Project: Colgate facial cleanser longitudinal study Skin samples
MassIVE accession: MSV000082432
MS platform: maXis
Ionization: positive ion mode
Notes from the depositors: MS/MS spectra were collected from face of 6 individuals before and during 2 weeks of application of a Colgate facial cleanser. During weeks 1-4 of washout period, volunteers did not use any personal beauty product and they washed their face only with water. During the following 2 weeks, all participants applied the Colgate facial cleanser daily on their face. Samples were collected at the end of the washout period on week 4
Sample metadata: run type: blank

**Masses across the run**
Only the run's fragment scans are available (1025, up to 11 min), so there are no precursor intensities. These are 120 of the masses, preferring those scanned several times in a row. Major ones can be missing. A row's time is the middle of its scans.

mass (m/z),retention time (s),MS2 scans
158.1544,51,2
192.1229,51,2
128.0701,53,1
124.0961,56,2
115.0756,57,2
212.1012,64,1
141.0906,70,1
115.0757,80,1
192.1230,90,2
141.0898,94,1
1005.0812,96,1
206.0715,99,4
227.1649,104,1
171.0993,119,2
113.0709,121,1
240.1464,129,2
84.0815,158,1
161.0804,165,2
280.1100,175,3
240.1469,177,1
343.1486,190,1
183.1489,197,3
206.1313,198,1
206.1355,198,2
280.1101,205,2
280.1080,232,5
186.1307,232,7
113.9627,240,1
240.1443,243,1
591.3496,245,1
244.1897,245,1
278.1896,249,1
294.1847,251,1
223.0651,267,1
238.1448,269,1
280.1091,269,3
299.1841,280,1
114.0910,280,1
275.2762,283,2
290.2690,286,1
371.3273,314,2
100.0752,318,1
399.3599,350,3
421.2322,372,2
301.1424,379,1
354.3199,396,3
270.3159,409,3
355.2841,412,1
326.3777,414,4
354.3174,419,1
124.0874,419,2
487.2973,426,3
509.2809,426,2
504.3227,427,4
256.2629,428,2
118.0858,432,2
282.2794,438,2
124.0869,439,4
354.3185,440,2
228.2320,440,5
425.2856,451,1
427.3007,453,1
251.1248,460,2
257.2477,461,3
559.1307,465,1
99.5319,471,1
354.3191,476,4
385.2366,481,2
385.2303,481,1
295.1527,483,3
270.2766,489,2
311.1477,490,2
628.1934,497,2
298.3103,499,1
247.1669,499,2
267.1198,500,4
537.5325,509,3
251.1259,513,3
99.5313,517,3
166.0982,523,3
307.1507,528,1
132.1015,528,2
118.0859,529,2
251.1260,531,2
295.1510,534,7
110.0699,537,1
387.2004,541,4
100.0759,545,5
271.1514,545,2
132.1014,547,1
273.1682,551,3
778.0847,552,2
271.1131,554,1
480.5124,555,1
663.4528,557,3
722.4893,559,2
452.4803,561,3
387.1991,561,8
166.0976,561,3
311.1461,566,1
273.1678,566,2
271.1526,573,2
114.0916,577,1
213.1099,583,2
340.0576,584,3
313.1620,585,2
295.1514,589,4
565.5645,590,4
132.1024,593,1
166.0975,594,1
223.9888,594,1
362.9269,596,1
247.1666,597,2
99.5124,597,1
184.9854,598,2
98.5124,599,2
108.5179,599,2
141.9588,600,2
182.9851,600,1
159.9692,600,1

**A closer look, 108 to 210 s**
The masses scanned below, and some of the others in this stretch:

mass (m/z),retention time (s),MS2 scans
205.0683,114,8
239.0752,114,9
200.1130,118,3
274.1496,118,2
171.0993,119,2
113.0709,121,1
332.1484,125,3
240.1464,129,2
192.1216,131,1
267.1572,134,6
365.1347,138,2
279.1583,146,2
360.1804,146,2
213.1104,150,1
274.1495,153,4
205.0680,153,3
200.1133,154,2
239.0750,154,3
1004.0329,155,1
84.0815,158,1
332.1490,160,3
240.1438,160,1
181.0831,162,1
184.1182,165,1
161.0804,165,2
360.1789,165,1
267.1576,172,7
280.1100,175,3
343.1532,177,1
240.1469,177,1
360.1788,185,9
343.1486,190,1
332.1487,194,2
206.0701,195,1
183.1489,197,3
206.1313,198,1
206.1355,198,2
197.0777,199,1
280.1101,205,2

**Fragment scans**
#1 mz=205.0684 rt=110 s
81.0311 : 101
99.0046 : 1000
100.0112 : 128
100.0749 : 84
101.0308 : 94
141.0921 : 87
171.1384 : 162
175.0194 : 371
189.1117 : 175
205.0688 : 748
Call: Tentative composition C6H14NaO6+. This scan alone may not settle the call.
Annotated peaks:
- m/z 205.0688 C6H14NaO6+ precursor
- m/z 99.0046 C2H4NaO3+
- m/z 81.0311 C3H6NaO+

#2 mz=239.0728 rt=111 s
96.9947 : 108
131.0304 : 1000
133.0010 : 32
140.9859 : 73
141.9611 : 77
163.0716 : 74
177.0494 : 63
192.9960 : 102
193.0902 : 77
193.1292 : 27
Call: Tentative composition C10H9F2N4O+. This scan alone may not settle the call.
Annotated peaks:
- m/z 131.0304 C6H5F2O+

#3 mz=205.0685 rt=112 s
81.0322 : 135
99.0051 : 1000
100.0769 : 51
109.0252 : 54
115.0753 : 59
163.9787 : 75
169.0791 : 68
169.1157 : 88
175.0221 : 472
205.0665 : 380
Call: Tentative composition C6H14NaO6+. This scan alone may not settle the call.
Annotated peaks:
- m/z 205.0665 C6H14NaO6+ precursor
- m/z 175.0221 C4H8NaO6+ loss of C2H6
- m/z 99.0051 C2H4NaO3+

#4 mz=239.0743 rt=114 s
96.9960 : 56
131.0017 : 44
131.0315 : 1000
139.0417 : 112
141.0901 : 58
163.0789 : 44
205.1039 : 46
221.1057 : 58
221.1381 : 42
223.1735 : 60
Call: Tentative composition C10H9F2N4O+. This scan alone may not settle the call.

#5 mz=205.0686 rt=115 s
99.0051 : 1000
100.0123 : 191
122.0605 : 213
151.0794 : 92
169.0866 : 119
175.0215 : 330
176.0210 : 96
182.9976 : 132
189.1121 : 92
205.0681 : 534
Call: Tentative composition C6H14NaO6+. Another ion of the same compound would help confirm this.
Annotated peaks:
- m/z 205.0681 C6H14NaO6+ precursor
- m/z 175.0215 C4H8NaO6+ loss of C2H6
- m/z 99.0051 C2H4NaO3+

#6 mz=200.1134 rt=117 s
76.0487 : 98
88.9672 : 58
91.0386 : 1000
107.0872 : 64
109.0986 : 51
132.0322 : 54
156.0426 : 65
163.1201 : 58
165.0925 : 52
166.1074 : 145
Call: Likely formula C6H14O6 ([M+NH4]+, ion C6H18NO6+). This scan alone may not settle the call.
Annotated peaks:
- m/z 91.0386 C3H7O3+

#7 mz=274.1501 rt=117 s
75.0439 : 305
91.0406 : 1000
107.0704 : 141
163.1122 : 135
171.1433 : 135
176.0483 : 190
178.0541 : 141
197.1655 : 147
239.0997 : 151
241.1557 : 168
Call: Small ions: 107.0704 C4H11O3+. No formula scored well. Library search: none.

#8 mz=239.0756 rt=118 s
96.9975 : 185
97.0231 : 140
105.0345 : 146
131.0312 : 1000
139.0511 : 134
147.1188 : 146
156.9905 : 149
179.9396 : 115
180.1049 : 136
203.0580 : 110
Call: Tentative composition C10H9F2N4O+. This scan alone may not settle the call.

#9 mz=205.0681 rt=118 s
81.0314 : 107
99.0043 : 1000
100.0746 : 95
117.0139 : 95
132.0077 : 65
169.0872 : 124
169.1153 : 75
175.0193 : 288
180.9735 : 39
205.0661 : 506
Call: Likely formula C6H14O6 ([M+Na]+, ion C6H14NaO6+). Another ion of the same compound would help confirm this.
Annotated peaks:
- m/z 205.0661 C6H14NaO6+ precursor
- m/z 99.0043 C2H4NaO3+
- m/z 81.0314 C3H6NaO+

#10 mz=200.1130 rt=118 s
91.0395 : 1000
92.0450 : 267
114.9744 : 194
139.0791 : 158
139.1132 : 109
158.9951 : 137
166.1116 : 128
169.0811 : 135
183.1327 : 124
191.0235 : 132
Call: The ion is C6H18NO6+. This scan alone may not settle the call.

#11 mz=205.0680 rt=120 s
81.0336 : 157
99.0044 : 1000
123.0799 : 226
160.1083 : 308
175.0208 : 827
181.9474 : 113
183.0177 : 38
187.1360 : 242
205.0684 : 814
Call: Likely formula C6H14O6 ([M+Na]+, ion C6H14NaO6+). Another ion of the same compound would help confirm this.
Annotated peaks:
- m/z 205.0684 C6H14NaO6+ precursor
- m/z 175.0208 C4H8NaO6+ loss of C2H6
- m/z 99.0044 C2H4NaO3+
- m/z 81.0336 C5H5O+

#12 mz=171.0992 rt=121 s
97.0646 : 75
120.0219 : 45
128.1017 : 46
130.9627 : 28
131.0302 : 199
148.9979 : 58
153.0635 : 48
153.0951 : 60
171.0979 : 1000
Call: The ion is C7H16NaO3+. This scan alone may not settle the call.

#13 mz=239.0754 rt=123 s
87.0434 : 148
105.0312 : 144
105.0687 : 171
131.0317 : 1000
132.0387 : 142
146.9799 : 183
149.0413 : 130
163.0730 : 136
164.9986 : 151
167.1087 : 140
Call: Tentative composition C10H9F2N4O+. This scan alone may not settle the call.

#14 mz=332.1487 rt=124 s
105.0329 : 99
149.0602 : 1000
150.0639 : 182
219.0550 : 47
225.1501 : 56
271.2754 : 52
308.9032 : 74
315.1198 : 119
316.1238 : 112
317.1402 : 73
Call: Likely formula C18H18O5 ([M+NH4]+, ion C18H22NO5+). This scan alone may not settle the call.
Annotated peaks:
- m/z 315.1198 C18H19O5+ loss of NH3
- m/z 149.0602 C9H9O2+
- m/z 105.0329 C7H5O+
Chance of each structure for C18H18O5 [M+NH4]+:
- Diethylene glycol dibenzoate, O=C(OCCOCCOC(=O)c1ccccc1)c1ccccc1 0.32
- none of these 0.68

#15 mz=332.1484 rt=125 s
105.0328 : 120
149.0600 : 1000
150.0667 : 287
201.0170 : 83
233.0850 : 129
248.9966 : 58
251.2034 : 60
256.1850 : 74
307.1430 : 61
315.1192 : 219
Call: Likely formula C18H18O5 ([M+NH4]+, ion C18H22NO5+).
Annotated peaks:
- m/z 149.0600 C9H9O2+
- m/z 105.0328 C7H5O+
Chance of each structure for C18H18O5 [M+NH4]+:
- Diethylene glycol dibenzoate, O=C(OCCOCCOC(=O)c1ccccc1)c1ccccc1 0.22
- none of these 0.78

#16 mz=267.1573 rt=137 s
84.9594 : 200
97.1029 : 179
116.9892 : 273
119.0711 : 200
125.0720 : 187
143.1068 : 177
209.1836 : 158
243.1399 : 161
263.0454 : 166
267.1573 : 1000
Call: Tentative composition C15H23O4+. This scan alone may not settle the call. Some main peaks are unassigned, so the spectrum may be mixed.

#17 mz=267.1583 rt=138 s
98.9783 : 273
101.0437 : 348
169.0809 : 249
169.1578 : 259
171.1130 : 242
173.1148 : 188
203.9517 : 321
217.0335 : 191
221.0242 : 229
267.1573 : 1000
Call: Tentative composition C15H23O4+. This scan alone may not settle the call. Some main peaks are unassigned, so the spectrum may be mixed.

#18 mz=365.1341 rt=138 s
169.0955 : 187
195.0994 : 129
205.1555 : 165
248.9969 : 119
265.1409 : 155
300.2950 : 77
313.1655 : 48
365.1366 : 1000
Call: Tentative composition C20H22NaO5+. Another ion of the same compound would help confirm this.

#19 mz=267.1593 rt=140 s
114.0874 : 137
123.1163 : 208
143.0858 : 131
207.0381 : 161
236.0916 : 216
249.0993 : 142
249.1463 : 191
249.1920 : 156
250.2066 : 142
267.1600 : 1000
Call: Tentative composition C15H23O4+. This scan alone may not settle the call.

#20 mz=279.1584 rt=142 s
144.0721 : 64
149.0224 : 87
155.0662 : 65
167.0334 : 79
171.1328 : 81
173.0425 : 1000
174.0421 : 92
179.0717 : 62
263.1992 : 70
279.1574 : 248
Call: Tentative composition C16H23O4+. This scan alone may not settle the call. Some main peaks are unassigned, so the spectrum may be mixed.

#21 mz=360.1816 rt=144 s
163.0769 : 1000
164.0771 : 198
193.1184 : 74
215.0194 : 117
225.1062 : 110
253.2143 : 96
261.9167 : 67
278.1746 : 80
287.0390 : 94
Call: Tentative composition C20H26NO5+. Another ion of the same compound would help confirm this.

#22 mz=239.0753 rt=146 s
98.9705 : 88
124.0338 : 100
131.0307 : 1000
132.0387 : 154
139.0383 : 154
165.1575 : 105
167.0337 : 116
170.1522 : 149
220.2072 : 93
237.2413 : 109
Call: Tentative composition C8H15O8+. Some main peaks are unassigned, so the spectrum may be mixed.

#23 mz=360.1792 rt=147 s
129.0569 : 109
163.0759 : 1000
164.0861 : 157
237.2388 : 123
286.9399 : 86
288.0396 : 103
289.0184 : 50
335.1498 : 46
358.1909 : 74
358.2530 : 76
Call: Tentative composition C20H26NO5+. Another ion of the same compound would help confirm this.
Annotated peaks:
- m/z 163.0759 C10H11O2+

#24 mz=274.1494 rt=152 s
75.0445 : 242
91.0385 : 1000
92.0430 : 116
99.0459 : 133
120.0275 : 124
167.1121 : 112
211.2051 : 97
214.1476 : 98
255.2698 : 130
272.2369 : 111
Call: Small ions: 75.0445 C3H7O2+. No formula scored well. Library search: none.

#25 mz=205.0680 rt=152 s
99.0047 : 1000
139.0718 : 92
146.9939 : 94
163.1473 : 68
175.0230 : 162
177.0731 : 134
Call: Tentative composition C6H14NaO6+.
Annotated peaks:
- m/z 99.0047 C2H4NaO3+

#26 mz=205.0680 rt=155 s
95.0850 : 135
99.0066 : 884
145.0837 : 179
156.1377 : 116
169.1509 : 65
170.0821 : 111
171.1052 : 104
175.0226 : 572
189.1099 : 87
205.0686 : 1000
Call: The ion is C6H14NaO6+. Another ion of the same compound would help confirm this.

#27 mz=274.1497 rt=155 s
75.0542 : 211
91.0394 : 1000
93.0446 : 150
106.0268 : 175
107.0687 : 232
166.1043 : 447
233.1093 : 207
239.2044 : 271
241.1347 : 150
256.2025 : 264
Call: Small ions: 91.0394 C3H7O3+, 75.0542 C2H7N2O+. No formula scored well. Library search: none.

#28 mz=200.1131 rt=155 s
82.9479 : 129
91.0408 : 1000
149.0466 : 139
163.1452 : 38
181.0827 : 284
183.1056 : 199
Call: The ion is C6H18NO6+. This scan alone may not settle the call.

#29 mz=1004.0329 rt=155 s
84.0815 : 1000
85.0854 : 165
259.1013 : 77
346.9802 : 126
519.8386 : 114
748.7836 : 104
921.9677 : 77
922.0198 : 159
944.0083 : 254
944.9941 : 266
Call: Losses from the precursor: C2H4O2 to 944.0083. Small ions: 84.0815 C5H10N+. No formula scored well. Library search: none.

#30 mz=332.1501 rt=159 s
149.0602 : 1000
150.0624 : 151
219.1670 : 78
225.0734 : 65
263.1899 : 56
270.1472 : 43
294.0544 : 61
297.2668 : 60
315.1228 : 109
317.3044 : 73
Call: Tentative composition C18H22NO5+.
Annotated peaks:
- m/z 315.1228 C18H19O5+ loss of NH3
- m/z 270.1472 C17H20NO2+ loss of CH2O3
- m/z 149.0602 C9H9O2+
Chance of each structure for C18H18O5 [M+NH4]+:
- Diethylene glycol dibenzoate, O=C(OCCOCCOC(=O)c1ccccc1)c1ccccc1 0.26
- none of these 0.74

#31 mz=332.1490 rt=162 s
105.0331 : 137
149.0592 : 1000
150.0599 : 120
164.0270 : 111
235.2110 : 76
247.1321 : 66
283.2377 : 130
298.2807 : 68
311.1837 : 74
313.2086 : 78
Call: Tentative composition C18H22NO5+. This scan alone may not settle the call.
Annotated peaks:
- m/z 247.1321 C15H19O3+ loss of C3H3NO2
- m/z 149.0592 C9H9O2+
- m/z 105.0331 C7H5O+

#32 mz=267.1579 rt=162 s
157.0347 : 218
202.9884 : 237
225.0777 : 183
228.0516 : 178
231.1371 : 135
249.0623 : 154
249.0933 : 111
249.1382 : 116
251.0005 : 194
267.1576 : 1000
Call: The ion is C13H24NaO4+. This scan alone may not settle the call.

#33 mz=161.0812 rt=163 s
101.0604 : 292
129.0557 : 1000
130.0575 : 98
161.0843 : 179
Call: Likely formula C7H12O4 ([M+H]+, ion C7H13O4+).
Annotated peaks:
- m/z 129.0557 C6H9O3+ loss of CH4O
- m/z 101.0604 C5H9O2+ loss of C2H4O2

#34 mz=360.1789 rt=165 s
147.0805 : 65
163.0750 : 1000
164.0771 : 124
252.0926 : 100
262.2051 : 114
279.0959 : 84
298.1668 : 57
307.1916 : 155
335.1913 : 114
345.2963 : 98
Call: Tentative composition C20H26NO5+. Another ion of the same compound would help confirm this.
Annotated peaks:
- m/z 163.0750 C10H11O2+
- m/z 147.0805 C10H11O+

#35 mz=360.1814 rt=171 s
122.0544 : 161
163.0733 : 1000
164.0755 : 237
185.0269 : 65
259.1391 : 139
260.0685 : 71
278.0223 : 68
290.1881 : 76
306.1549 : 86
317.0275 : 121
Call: Tentative composition C20H26NO5+. Another ion of the same compound would help confirm this. Some main peaks are unassigned, so the spectrum may be mixed.

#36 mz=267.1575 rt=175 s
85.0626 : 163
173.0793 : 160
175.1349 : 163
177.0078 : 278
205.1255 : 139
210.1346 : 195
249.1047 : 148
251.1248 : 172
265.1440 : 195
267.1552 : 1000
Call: The ion is C13H24NaO4+. This scan alone may not settle the call.

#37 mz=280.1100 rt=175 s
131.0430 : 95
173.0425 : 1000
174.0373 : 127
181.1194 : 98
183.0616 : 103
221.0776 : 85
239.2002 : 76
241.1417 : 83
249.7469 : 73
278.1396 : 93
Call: Formula candidates: C13H18N3O2S+ 0.13. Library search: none.

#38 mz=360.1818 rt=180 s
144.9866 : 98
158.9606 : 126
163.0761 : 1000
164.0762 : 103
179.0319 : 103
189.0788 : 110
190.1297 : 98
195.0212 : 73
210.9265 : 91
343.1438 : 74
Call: Tentative composition C20H26NO5+. Another ion of the same compound would help confirm this.
Annotated peaks:
- m/z 163.0761 C10H11O2+

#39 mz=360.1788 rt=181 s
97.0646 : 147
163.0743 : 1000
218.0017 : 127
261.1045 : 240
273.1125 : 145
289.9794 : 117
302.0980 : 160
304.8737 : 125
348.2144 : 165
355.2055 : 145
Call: Tentative composition C20H26NO5+. Another ion of the same compound would help confirm this.
Annotated peaks:
- m/z 273.1125 C16H17O4+ loss of C4H9NO
- m/z 163.0743 C10H11O2+
- m/z 97.0646 C6H9O+

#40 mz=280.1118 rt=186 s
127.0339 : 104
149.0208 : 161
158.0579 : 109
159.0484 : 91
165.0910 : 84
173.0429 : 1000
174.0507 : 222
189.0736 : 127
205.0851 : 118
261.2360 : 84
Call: Formula candidates: C13H18N3O2S+ 0.18. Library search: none.

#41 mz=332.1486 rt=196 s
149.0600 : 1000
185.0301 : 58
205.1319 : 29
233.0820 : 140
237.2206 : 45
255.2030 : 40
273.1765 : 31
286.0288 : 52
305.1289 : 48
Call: The ion is C18H22NO5+.
Annotated peaks:
- m/z 233.0820 C13H13O4+ loss of C5H9NO
- m/z 149.0600 C9H9O2+

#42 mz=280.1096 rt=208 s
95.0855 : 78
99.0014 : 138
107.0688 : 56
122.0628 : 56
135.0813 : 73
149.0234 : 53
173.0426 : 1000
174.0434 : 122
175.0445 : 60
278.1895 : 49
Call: Small ions: 135.0813 C9H11O+, 95.0855 C7H11+. Formula candidates: C13H18N3O2S+ 0.12. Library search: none.

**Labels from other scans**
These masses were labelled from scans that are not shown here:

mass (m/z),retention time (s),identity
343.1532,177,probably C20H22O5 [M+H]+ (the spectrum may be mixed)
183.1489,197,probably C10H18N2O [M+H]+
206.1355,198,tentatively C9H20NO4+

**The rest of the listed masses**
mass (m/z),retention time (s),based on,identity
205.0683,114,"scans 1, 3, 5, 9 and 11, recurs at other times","probably C6H14O6 [M+Na]+ (perhaps background, or a peak's tail)"
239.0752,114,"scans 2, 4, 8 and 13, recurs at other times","tentatively C10H9F2N4O+ (perhaps background, or a peak's tail)"
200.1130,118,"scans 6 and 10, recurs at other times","probably C6H14O6 [M+NH4]+ (perhaps background, or a peak's tail)"
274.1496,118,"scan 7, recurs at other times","not assigned (perhaps background, or a peak's tail)"
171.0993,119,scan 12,probably C7H16NaO3+
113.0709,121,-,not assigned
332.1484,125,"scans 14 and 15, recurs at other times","probably C18H18O5 [M+NH4]+ (perhaps background, or a peak's tail)"
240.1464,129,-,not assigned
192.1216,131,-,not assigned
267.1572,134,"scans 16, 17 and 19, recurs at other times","tentatively C15H23O4+ (the spectrum may be mixed) (perhaps background, or a peak's tail)"
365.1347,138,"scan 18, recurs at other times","tentatively C20H22NaO5+ (perhaps background, or a peak's tail)"
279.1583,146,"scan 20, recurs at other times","tentatively C16H23O4+ (the spectrum may be mixed) (perhaps background, or a peak's tail)"
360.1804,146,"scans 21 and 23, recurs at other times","tentatively C20H26NO5+ (perhaps background, or a peak's tail)"
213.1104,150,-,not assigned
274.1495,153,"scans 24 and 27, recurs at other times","not assigned (perhaps background, or a peak's tail)"
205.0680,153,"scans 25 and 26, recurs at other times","tentatively C6H14NaO6+ (perhaps background, or a peak's tail)"
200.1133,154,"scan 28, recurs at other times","probably C6H18NO6+ (perhaps background, or a peak's tail)"
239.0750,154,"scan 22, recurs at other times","tentatively C8H15O8+ (the spectrum may be mixed) (perhaps background, or a peak's tail)"
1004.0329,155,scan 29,not assigned
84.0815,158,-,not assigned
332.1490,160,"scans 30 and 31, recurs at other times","tentatively C18H22NO5+ (perhaps background, or a peak's tail)"
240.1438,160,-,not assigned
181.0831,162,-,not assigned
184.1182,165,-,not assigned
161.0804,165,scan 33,probably C7H12O4 [M+H]+
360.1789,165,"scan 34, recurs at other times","tentatively C20H26NO5+ (perhaps background, or a peak's tail)"
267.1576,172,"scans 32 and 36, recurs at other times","probably C13H24NaO4+ (perhaps background, or a peak's tail)"
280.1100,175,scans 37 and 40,not assigned
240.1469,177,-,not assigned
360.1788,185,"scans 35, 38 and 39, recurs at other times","tentatively C20H26NO5+ (the spectrum may be mixed) (perhaps background, or a peak's tail)"
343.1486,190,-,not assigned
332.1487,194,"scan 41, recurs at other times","C18H22NO5+ (perhaps background, or a peak's tail)"
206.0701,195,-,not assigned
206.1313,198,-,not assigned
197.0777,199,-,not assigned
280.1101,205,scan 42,not assigned